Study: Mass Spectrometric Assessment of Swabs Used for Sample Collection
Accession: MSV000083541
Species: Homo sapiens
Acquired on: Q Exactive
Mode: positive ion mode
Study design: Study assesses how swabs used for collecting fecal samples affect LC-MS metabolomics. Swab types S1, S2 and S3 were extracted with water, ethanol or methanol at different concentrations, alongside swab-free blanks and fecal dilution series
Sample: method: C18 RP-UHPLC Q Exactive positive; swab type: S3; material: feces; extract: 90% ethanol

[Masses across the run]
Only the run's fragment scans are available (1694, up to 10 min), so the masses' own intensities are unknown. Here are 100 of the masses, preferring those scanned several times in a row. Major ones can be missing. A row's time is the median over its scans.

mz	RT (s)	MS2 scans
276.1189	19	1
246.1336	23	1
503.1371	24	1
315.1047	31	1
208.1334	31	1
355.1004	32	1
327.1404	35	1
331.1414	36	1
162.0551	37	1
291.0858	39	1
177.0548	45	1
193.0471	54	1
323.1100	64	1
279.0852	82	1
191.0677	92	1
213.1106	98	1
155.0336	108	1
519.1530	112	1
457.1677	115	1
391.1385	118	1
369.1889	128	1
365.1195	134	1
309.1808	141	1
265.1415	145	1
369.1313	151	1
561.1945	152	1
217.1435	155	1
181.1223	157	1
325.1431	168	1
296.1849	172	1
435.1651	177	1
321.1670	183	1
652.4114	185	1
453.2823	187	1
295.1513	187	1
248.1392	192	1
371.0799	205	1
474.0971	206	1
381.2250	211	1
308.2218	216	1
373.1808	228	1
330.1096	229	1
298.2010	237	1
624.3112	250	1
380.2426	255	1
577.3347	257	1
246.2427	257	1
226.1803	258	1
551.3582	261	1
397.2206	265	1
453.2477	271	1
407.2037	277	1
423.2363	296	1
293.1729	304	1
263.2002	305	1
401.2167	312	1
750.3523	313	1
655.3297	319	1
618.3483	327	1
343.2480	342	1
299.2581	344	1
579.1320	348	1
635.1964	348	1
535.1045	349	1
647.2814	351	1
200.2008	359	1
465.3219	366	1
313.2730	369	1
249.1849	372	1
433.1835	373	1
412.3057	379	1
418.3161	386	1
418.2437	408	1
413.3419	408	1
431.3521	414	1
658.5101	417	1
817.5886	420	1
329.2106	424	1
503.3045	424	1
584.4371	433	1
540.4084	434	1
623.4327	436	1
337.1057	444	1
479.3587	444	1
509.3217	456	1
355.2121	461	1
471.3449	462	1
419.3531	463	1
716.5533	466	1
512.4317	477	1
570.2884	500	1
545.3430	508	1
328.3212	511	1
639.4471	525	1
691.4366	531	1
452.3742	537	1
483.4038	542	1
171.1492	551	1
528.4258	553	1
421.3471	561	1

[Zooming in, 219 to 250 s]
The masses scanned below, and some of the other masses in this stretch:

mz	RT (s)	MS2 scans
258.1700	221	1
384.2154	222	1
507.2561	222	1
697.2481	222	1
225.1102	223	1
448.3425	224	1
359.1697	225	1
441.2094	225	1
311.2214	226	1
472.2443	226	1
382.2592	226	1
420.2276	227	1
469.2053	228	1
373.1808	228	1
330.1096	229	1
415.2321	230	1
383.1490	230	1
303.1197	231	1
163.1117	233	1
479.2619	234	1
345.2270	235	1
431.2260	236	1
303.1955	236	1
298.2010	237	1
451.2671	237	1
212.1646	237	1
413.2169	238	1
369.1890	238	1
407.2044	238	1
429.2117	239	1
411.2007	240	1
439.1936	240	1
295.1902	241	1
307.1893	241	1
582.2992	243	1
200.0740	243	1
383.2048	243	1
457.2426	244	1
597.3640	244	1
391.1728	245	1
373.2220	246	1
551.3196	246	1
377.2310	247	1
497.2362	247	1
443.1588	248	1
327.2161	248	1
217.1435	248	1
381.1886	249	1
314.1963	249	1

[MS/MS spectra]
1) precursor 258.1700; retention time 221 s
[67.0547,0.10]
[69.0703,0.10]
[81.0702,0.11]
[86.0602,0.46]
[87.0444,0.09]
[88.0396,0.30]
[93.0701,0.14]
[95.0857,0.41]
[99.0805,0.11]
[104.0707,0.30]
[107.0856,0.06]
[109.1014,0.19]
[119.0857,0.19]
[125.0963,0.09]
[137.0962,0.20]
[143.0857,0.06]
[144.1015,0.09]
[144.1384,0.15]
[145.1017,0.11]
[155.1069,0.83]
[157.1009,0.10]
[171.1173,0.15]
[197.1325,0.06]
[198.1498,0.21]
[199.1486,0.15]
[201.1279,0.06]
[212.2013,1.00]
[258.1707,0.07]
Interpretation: C13H24NO4+; most likely C13H23NO4 as [M+H]+. No structure assigned.
Fragment ions: 258.1707 = precursor; 198.1498 = C11H20NO2+ (C2H4O2 lost); 157.1009 = C12H13+; 155.1069 = C9H15O2+ (C4H9NO2 lost); 145.1017 = C11H13+; 144.1384 = C8H18NO+ (C5H6O3 lost); 144.1015 = C7H14NO2+ (C6H10O2 lost); 143.0857 = C11H11+; 137.0962 = C9H13O+ (C4H11NO3 lost); 119.0857 = C9H11+; 109.1014 = C8H13+ (C5H11NO4 lost); 107.0856 = C8H11+ (C5H13NO4 lost); 104.0707 = C4H10NO2+ (C9H14O2 lost); 99.0805 = C6H11O+ (C7H13NO3 lost); 95.0857 = C7H11+ (C6H13NO4 lost); 93.0701 = C7H9+ (C6H15NO4 lost); 88.0396 = C3H6NO2+ (C10H18O2 lost); 87.0444 = C4H7O2+ (C9H17NO2 lost); 86.0602 = C4H8NO+ (C9H16O3 lost); 81.0702 = C6H9+ (C7H15NO4 lost); 69.0703 = C5H9+ (C8H15NO4 lost); 67.0547 = C5H7+ (C8H17NO4 lost)

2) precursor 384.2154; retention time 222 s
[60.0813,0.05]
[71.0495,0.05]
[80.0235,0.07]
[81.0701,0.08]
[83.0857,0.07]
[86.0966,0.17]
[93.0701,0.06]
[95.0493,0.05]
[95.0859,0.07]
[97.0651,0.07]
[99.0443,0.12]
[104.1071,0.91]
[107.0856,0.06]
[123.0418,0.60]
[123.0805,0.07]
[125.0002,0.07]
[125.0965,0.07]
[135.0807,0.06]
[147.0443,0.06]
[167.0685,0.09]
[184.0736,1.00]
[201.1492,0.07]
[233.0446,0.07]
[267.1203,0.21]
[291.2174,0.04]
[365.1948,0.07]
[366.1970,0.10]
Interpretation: Small ions: 135.0807 C9H11O+, 123.0805 C8H11O+, 107.0856 C8H11+, 104.1071 C5H14NO+, 99.0443 C5H7O2+, 97.0651 C6H9O+, 95.0859 C7H11+, 95.0493 C6H7O+, 93.0701 C7H9+, 86.0966 C5H12N+, 83.0857 C6H11+, 81.0701 C6H9+, 71.0495 C4H7O+.

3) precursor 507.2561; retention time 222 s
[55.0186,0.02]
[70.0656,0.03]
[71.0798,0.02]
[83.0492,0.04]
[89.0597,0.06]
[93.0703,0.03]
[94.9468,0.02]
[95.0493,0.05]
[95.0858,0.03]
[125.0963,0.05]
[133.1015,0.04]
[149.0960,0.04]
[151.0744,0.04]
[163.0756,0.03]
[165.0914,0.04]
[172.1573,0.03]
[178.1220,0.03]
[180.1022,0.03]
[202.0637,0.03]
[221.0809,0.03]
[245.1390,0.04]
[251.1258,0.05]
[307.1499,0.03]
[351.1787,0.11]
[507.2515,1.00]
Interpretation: Small ions: 133.1015 C10H13+, 95.0858 C7H11+, 95.0493 C6H7O+, 93.0703 C7H9+, 89.0597 C4H9O2+, 83.0492 C5H7O+, 70.0656 C4H8N+, 55.0186 C3H3O+.

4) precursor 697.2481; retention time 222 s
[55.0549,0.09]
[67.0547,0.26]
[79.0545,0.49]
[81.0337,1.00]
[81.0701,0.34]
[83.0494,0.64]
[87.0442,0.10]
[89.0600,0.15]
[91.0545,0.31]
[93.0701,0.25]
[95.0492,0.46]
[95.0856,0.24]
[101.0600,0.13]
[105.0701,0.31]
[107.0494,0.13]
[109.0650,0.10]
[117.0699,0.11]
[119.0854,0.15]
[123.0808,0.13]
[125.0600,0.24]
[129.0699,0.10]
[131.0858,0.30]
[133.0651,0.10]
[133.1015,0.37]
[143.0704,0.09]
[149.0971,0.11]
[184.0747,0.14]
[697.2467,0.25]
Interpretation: Tentative composition C34H42NaO14+. Another ion of the same compound would help confirm this.
Fragment ions: 697.2467 = precursor; 149.0971 = C10H13O+; 143.0704 = C7H11O3+; 133.1015 = C10H13+; 133.0651 = C9H9O+; 131.0858 = C10H11+; 129.0699 = C10H9+; 125.0600 = C7H9O2+; 123.0808 = C8H11O+; 119.0854 = C9H11+; 117.0699 = C9H9+; 109.0650 = C7H9O+; 107.0494 = C7H7O+; 105.0701 = C8H9+; 101.0600 = C5H9O2+; 95.0856 = C7H11+; 95.0492 = C6H7O+; 93.0701 = C7H9+; 91.0545 = C7H7+; 89.0600 = C4H9O2+; 87.0442 = C4H7O2+; 83.0494 = C5H7O+; 81.0701 = C6H9+; 81.0337 = C5H5O+; 79.0545 = C6H7+; 67.0547 = C5H7+; 55.0549 = C4H7+

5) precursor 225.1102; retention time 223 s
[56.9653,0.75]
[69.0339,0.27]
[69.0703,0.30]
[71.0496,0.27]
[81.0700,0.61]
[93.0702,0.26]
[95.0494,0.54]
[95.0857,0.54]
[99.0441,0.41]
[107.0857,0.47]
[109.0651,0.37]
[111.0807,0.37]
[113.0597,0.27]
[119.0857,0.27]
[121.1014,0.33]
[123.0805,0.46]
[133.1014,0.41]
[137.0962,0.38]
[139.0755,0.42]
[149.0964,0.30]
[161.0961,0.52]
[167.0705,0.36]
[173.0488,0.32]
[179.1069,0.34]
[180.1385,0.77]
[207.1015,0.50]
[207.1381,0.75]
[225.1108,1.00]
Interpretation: Tentative composition C10H18NaO4+. A better scan would help confirm this.
Fragment ions: 225.1108 = precursor; 149.0964 = C10H13O+; 139.0755 = C8H11O2+; 137.0962 = C9H13O+; 133.1014 = C10H13+; 123.0805 = C8H11O+; 119.0857 = C9H11+; 113.0597 = C6H9O2+ (C4H9NaO2 lost); 111.0807 = C7H11O+ (C3H7NaO3 lost); 109.0651 = C7H9O+; 107.0857 = C8H11+; 99.0441 = C5H7O2+ (C5H11NaO2 lost); 95.0857 = C7H11+ (C3H7NaO4 lost); 95.0494 = C6H7O+; 93.0702 = C7H9+; 81.0700 = C6H9+ (C4H9NaO4 lost); 71.0496 = C4H7O+ (C6H11NaO3 lost); 69.0703 = C5H9+ (C5H9NaO4 lost); 69.0339 = C4H5O+ (C6H13NaO3 lost)

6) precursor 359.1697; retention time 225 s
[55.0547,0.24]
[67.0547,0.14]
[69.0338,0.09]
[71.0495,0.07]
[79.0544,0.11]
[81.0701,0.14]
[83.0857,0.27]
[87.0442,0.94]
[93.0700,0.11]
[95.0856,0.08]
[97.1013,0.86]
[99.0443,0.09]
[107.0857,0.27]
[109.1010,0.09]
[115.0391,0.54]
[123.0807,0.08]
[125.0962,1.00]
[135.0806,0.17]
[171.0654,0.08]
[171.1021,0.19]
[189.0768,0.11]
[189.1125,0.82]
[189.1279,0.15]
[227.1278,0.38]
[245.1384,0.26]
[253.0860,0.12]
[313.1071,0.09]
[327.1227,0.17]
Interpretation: Tentative composition C17H27O8+.
Fragment ions: 245.1384 = C12H21O5+ (C5H6O3 lost); 227.1278 = C12H19O4+ (C5H8O4 lost); 189.1279 = C13H17O+ (C4H10O7 lost); 189.1125 = C9H17O4+ (C8H10O4 lost); 189.0768 = C8H13O5+ (C9H14O3 lost); 171.1021 = C9H15O3+ (C8H12O5 lost); 171.0654 = C8H11O4+ (C9H16O4 lost); 135.0806 = C9H11O+; 123.0807 = C8H11O+; 115.0391 = C5H7O3+; 109.1010 = C8H13+; 107.0857 = C8H11+; 99.0443 = C5H7O2+; 97.1013 = C7H13+; 95.0856 = C7H11+; 93.0700 = C7H9+; 87.0442 = C4H7O2+; 83.0857 = C6H11+; 81.0701 = C6H9+; 79.0544 = C6H7+; 71.0495 = C4H7O+; 69.0338 = C4H5O+; 67.0547 = C5H7+; 55.0547 = C4H7+

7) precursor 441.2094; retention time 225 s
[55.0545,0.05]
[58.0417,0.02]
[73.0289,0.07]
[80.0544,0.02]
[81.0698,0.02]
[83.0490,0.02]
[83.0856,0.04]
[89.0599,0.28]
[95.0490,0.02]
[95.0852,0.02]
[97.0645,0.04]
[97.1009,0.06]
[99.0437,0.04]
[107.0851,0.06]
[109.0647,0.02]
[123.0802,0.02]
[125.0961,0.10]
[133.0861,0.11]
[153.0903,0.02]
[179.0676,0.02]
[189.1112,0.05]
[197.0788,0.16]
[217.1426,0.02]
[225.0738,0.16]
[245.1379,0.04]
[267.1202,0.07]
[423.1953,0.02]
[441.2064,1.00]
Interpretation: Small ions: 133.0861 C6H13O3+, 107.0851 C8H11+, 97.1009 C7H13+, 95.0852 C7H11+, 89.0599 C4H9O2+, 83.0856 C6H11+, 81.0698 C6H9+, 73.0289 C3H5O2+, 55.0545 C4H7+. Formula candidates: C20H34NaO9+, score 0.22.

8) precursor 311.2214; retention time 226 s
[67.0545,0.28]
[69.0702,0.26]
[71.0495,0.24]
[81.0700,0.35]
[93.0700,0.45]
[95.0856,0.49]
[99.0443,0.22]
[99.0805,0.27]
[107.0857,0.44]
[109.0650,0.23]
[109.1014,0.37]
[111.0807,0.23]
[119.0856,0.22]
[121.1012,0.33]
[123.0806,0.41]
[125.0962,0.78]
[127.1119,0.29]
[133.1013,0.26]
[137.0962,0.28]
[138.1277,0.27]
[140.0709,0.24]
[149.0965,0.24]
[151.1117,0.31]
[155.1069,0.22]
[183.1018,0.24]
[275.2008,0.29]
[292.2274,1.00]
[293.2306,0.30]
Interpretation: Ion formula C18H31O4+; adduct and structure open.
Fragment ions: 275.2008 = C18H27O2+ (2 H2O lost); 183.1018 = C10H15O3+ (C8H16O lost); 155.1069 = C9H15O2+ (C9H16O2 lost); 151.1117 = C10H15O+ (C8H16O3 lost); 149.0965 = C10H13O+ (C8H18O3 lost); 137.0962 = C9H13O+ (C9H18O3 lost); 133.1013 = C10H13+ (C8H18O4 lost); 127.1119 = C8H15O+ (C10H16O3 lost); 123.0806 = C8H11O+ (C10H20O3 lost); 119.0856 = C9H11+ (C9H20O4 lost); 111.0807 = C7H11O+; 109.1014 = C8H13+; 109.0650 = C7H9O+; 107.0857 = C8H11+; 99.0805 = C6H11O+; 99.0443 = C5H7O2+; 95.0856 = C7H11+; 93.0700 = C7H9+; 81.0700 = C6H9+; 71.0495 = C4H7O+; 69.0702 = C5H9+; 67.0545 = C5H7+

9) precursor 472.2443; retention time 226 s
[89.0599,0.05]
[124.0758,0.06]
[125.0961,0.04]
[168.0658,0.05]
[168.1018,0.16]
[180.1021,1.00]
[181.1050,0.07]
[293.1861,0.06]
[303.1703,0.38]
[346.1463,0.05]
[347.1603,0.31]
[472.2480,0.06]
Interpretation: Tentative composition C25H34N3O6+.
Fragment ions: 472.2480 = precursor; 347.1603 = C18H23N2O5+ (C7H11NO lost); 303.1703 = C17H23N2O3+ (C8H11NO3 lost); 293.1861 = C16H25N2O3+ (C9H9NO3 lost); 180.1021 = C10H14NO2+; 168.1018 = C9H14NO2+; 168.0658 = C8H10NO3+; 124.0758 = C7H10NO+

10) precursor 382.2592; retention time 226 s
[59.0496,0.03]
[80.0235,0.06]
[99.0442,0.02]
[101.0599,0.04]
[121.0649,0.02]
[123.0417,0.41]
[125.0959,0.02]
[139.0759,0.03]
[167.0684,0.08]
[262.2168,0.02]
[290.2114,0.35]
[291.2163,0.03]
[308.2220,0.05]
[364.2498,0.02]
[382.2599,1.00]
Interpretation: C21H36NO5+; most likely C21H35NO5 as [M+H]+. No structure assigned.

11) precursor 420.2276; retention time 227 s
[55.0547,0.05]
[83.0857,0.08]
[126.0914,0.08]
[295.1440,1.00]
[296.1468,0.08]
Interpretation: C25H30N3O3+; most likely C25H29N3O3 as [M+H]+. No structure assigned.
Fragment ions: 295.1440 = C18H19N2O2+ (C7H11NO lost); 126.0914 = C7H12NO+; 83.0857 = C6H11+; 55.0547 = C4H7+

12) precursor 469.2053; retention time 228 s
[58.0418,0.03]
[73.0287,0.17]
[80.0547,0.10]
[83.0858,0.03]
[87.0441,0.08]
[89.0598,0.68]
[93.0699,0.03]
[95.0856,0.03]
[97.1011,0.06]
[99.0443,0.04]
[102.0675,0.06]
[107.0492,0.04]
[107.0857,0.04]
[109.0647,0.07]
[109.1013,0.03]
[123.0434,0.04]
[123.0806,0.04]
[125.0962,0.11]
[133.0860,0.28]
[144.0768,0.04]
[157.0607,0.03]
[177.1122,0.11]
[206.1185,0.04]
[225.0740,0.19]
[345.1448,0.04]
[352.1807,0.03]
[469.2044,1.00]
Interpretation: Tentative composition C21H34NaO10+. A better scan would help confirm this.
Fragment ions: 469.2044 = precursor; 225.0740 = C9H14NaO5+; 177.1122 = C8H17O4+; 133.0860 = C6H13O3+; 123.0806 = C8H11O+; 123.0434 = C7H7O2+; 109.1013 = C8H13+; 109.0647 = C7H9O+; 107.0857 = C8H11+; 107.0492 = C7H7O+; 99.0443 = C5H7O2+; 97.1011 = C7H13+; 95.0856 = C7H11+; 93.0699 = C7H9+; 89.0598 = C4H9O2+; 87.0441 = C4H7O2+; 83.0858 = C6H11+; 73.0287 = C3H5O2+

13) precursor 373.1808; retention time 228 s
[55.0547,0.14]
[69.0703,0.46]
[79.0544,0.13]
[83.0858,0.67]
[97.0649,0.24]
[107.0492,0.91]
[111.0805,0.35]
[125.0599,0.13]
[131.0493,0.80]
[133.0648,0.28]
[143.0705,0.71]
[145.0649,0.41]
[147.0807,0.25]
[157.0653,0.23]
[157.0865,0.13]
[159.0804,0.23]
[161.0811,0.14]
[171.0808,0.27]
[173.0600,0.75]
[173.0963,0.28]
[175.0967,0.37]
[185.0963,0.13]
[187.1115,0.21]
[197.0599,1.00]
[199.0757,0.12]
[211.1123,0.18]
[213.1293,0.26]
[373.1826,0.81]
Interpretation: Formula candidates: C25H25O3+, score 0.68. Under C25H25O3+: assigned product ions: 211.1123 C15H15O+, 199.0757 C13H11O2+, 197.0599 C13H9O2+, 187.1115 C13H15O+, 185.0963 C13H13O+, 173.0963 C12H13O+, 173.0600 C11H9O2+, 171.0808 C12H11O+, 159.0804 C11H11O+, 157.0865 C8H13O3+, 157.0653 C11H9O+, 147.0807 C10H11O+, 145.0649 C10H9O+, 143.0705 C7H11O3+, 133.0648 C9H9O+, 131.0493 C9H7O+, 125.0599 C7H9O2+, 111.0805 C7H11O+, 107.0492 C7H7O+, 97.0649 C6H9O+, 83.0858 C6H11+, 79.0544 C6H7+, 69.0703 C5H9+, 55.0547 C4H7+.

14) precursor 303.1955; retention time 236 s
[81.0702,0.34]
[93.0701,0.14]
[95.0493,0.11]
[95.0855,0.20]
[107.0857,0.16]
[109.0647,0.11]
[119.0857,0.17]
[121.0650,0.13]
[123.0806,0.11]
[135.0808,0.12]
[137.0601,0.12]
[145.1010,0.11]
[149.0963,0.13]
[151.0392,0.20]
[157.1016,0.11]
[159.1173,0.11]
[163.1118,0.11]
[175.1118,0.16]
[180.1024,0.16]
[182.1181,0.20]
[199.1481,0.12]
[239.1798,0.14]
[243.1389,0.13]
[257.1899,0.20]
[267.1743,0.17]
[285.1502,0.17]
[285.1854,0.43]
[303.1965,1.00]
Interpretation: Ion formula C19H27O3+; adduct and structure open.
Fragment ions: 303.1965 = precursor; 285.1854 = C19H25O2+ (H2O lost); 267.1743 = C19H23O+ (2 H2O lost); 257.1899 = C18H25O+ (CH2O2 lost); 243.1389 = C16H19O2+ (C3H8O lost); 239.1798 = C18H23+ (CH2O2 + H2O lost); 199.1481 = C15H19+ (C4H8O3 lost); 175.1118 = C12H15O+ (C7H12O2 lost); 163.1118 = C11H15O+ (C8H12O2 lost); 159.1173 = C12H15+ (C7H12O3 lost); 157.1016 = C12H13+ (C7H14O3 lost); 151.0392 = C8H7O3+ (C11H20 lost); 149.0963 = C10H13O+ (C9H14O2 lost); 145.1010 = C11H13+ (C8H14O3 lost); 137.0601 = C8H9O2+ (C11H18O lost); 135.0808 = C9H11O+ (C10H16O2 lost); 123.0806 = C8H11O+ (C11H16O2 lost); 121.0650 = C8H9O+ (C11H18O2 lost); 119.0857 = C9H11+ (C10H16O3 lost); 109.0647 = C7H9O+ (C12H18O2 lost); 107.0857 = C8H11+ (C11H16O3 lost); 95.0855 = C7H11+; 95.0493 = C6H7O+; 93.0701 = C7H9+; 81.0702 = C6H9+

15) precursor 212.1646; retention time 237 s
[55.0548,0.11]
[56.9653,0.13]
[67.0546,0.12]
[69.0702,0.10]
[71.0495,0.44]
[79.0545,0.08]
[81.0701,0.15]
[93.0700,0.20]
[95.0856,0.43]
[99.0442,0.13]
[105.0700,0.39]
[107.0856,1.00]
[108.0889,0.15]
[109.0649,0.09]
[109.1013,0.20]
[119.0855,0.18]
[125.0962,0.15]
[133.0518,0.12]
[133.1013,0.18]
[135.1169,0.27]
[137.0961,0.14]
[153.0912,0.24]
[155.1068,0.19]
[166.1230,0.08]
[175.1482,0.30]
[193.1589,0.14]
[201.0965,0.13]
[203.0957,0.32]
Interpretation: Ion formula C12H22NO2+; adduct and structure open.
Fragment ions: 166.1230 = C10H16NO+ (C2H6O lost); 155.1068 = C9H15O2+ (C3H7N lost); 153.0912 = C9H13O2+ (C3H9N lost); 137.0961 = C9H13O+ (C3H9NO lost); 135.1169 = C10H15+ (C2H7NO2 lost); 133.1013 = C10H13+; 119.0855 = C9H11+; 109.1013 = C8H13+ (C4H9NO2 lost); 109.0649 = C7H9O+ (C5H13NO lost); 107.0856 = C8H11+ (C4H11NO2 lost); 105.0700 = C8H9+; 99.0442 = C5H7O2+ (C7H15N lost); 95.0856 = C7H11+ (C5H11NO2 lost); 93.0700 = C7H9+ (C5H13NO2 lost); 81.0701 = C6H9+ (C6H13NO2 lost); 79.0545 = C6H7+ (C6H15NO2 lost); 71.0495 = C4H7O+ (C8H15NO lost); 69.0702 = C5H9+ (C7H13NO2 lost); 67.0546 = C5H7+ (C7H15NO2 lost); 55.0548 = C4H7+ (C8H15NO2 lost)

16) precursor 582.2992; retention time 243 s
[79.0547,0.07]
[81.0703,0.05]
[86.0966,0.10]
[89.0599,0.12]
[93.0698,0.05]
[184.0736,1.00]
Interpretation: Small ions: 89.0599 C4H9O2+, 86.0966 C5H12N+, 79.0547 C6H7+. Formula candidates: C26H45N3NaO10+, score 0.18.

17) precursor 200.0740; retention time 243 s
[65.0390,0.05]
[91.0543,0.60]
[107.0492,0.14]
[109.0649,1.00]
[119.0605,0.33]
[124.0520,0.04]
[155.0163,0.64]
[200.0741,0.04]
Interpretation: Ion formula C9H14NO2S+; adduct and structure open. Class: Benzene and substituted derivatives.
Fragment ions: 200.0741 = precursor; 155.0163 = C7H7O2S+ (C2H7N lost); 109.0649 = C7H9O+ (C2H5NOS lost); 107.0492 = C7H7O+ (C2H7NOS lost); 91.0543 = C7H7+ (C2H7NO2S lost); 65.0390 = C5H5+ (C4H9NO2S lost)

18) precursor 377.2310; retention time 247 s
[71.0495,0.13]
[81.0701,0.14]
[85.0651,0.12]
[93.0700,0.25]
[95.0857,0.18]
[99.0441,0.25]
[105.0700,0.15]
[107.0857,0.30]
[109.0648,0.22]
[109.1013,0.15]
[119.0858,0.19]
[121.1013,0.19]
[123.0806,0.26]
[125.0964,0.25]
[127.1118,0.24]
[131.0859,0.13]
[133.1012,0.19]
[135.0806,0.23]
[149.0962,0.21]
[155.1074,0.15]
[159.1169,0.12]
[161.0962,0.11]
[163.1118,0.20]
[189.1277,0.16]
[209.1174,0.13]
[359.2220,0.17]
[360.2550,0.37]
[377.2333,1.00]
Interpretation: C22H33O5+; most likely C22H32O5 as [M+H]+. No structure assigned.
Fragment ions: 377.2333 = precursor; 359.2220 = C22H31O4+ (H2O lost); 209.1174 = C12H17O3+ (C10H16O2 lost); 189.1277 = C13H17O+ (C9H16O4 lost); 163.1118 = C11H15O+; 161.0962 = C11H13O+; 159.1169 = C12H15+; 155.1074 = C9H15O2+; 149.0962 = C10H13O+; 135.0806 = C9H11O+; 133.1012 = C10H13+; 131.0859 = C10H11+; 127.1118 = C8H15O+; 123.0806 = C8H11O+; 119.0858 = C9H11+; 109.1013 = C8H13+; 109.0648 = C7H9O+; 107.0857 = C8H11+; 105.0700 = C8H9+; 99.0441 = C5H7O2+; 95.0857 = C7H11+; 93.0700 = C7H9+; 85.0651 = C5H9O+; 81.0701 = C6H9+; 71.0495 = C4H7O+

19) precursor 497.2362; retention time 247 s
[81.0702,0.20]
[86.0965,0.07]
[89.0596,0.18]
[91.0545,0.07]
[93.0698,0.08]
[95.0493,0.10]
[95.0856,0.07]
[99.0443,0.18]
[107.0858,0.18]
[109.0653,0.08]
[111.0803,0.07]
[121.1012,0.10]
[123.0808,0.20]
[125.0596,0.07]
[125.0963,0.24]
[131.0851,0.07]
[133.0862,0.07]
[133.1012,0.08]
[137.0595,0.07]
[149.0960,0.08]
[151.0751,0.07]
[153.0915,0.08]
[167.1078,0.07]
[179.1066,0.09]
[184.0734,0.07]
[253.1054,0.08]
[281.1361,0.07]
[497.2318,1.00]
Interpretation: Small ions: 133.1012 C10H13+, 133.0862 C6H13O3+, 131.0851 C10H11+, 123.0808 C8H11O+, 109.0653 C7H9O+, 107.0858 C8H11+, 99.0443 C5H7O2+, 95.0856 C7H11+, 95.0493 C6H7O+, 93.0698 C7H9+, 91.0545 C7H7+, 89.0596 C4H9O2+, 86.0965 C5H12N+, 81.0702 C6H9+.

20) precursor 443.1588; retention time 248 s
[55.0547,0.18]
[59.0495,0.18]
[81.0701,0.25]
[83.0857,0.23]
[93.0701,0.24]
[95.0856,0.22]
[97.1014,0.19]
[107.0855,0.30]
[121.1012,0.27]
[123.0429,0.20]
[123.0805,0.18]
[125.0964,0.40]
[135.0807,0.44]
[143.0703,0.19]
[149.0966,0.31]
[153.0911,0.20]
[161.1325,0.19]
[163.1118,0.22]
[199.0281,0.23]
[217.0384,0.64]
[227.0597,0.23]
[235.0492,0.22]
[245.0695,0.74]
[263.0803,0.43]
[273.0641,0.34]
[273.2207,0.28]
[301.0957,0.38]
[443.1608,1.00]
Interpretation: Small ions: 163.1118 C11H15O+, 161.1325 C12H17+, 149.0966 C10H13O+, 143.0703 C7H11O3+, 135.0807 C9H11O+, 123.0805 C8H11O+, 107.0855 C8H11+, 97.1014 C7H13+, 95.0856 C7H11+, 93.0701 C7H9+, 83.0857 C6H11+, 81.0701 C6H9+, 59.0495 C3H7O+, 55.0547 C4H7+. Formula candidates: C18H27N4O7S+, score 0.10.

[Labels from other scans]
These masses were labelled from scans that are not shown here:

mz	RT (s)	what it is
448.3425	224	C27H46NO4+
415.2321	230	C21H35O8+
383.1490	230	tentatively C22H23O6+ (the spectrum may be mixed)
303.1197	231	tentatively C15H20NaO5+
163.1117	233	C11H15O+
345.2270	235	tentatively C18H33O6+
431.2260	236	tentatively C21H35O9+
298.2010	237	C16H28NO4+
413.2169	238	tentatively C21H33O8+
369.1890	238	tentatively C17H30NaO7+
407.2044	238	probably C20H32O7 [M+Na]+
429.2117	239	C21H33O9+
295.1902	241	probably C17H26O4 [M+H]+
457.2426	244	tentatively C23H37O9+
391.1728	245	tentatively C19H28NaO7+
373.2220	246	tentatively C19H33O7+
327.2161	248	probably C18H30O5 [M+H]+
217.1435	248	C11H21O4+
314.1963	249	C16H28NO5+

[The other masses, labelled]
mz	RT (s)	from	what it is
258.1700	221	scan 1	probably C13H23NO4 [M+H]+
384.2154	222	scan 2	not assigned
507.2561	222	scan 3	not assigned
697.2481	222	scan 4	tentatively C34H42NaO14+
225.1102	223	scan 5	tentatively C10H18NaO4+
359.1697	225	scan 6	tentatively C17H27O8+
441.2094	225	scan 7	not assigned
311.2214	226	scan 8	C18H31O4+
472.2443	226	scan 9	tentatively C25H34N3O6+
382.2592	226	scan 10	probably C21H35NO5 [M+H]+
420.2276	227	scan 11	probably C25H29N3O3 [M+H]+
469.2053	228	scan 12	tentatively C21H34NaO10+
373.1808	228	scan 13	not assigned
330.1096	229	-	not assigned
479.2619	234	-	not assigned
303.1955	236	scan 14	C19H27O3+
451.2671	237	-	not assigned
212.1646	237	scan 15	C12H22NO2+
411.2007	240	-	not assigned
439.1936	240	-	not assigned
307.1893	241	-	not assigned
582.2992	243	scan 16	not assigned
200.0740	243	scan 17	C9H14NO2S+
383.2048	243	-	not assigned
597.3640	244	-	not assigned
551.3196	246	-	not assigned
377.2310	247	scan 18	probably C22H32O5 [M+H]+
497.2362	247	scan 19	not assigned
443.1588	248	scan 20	not assigned
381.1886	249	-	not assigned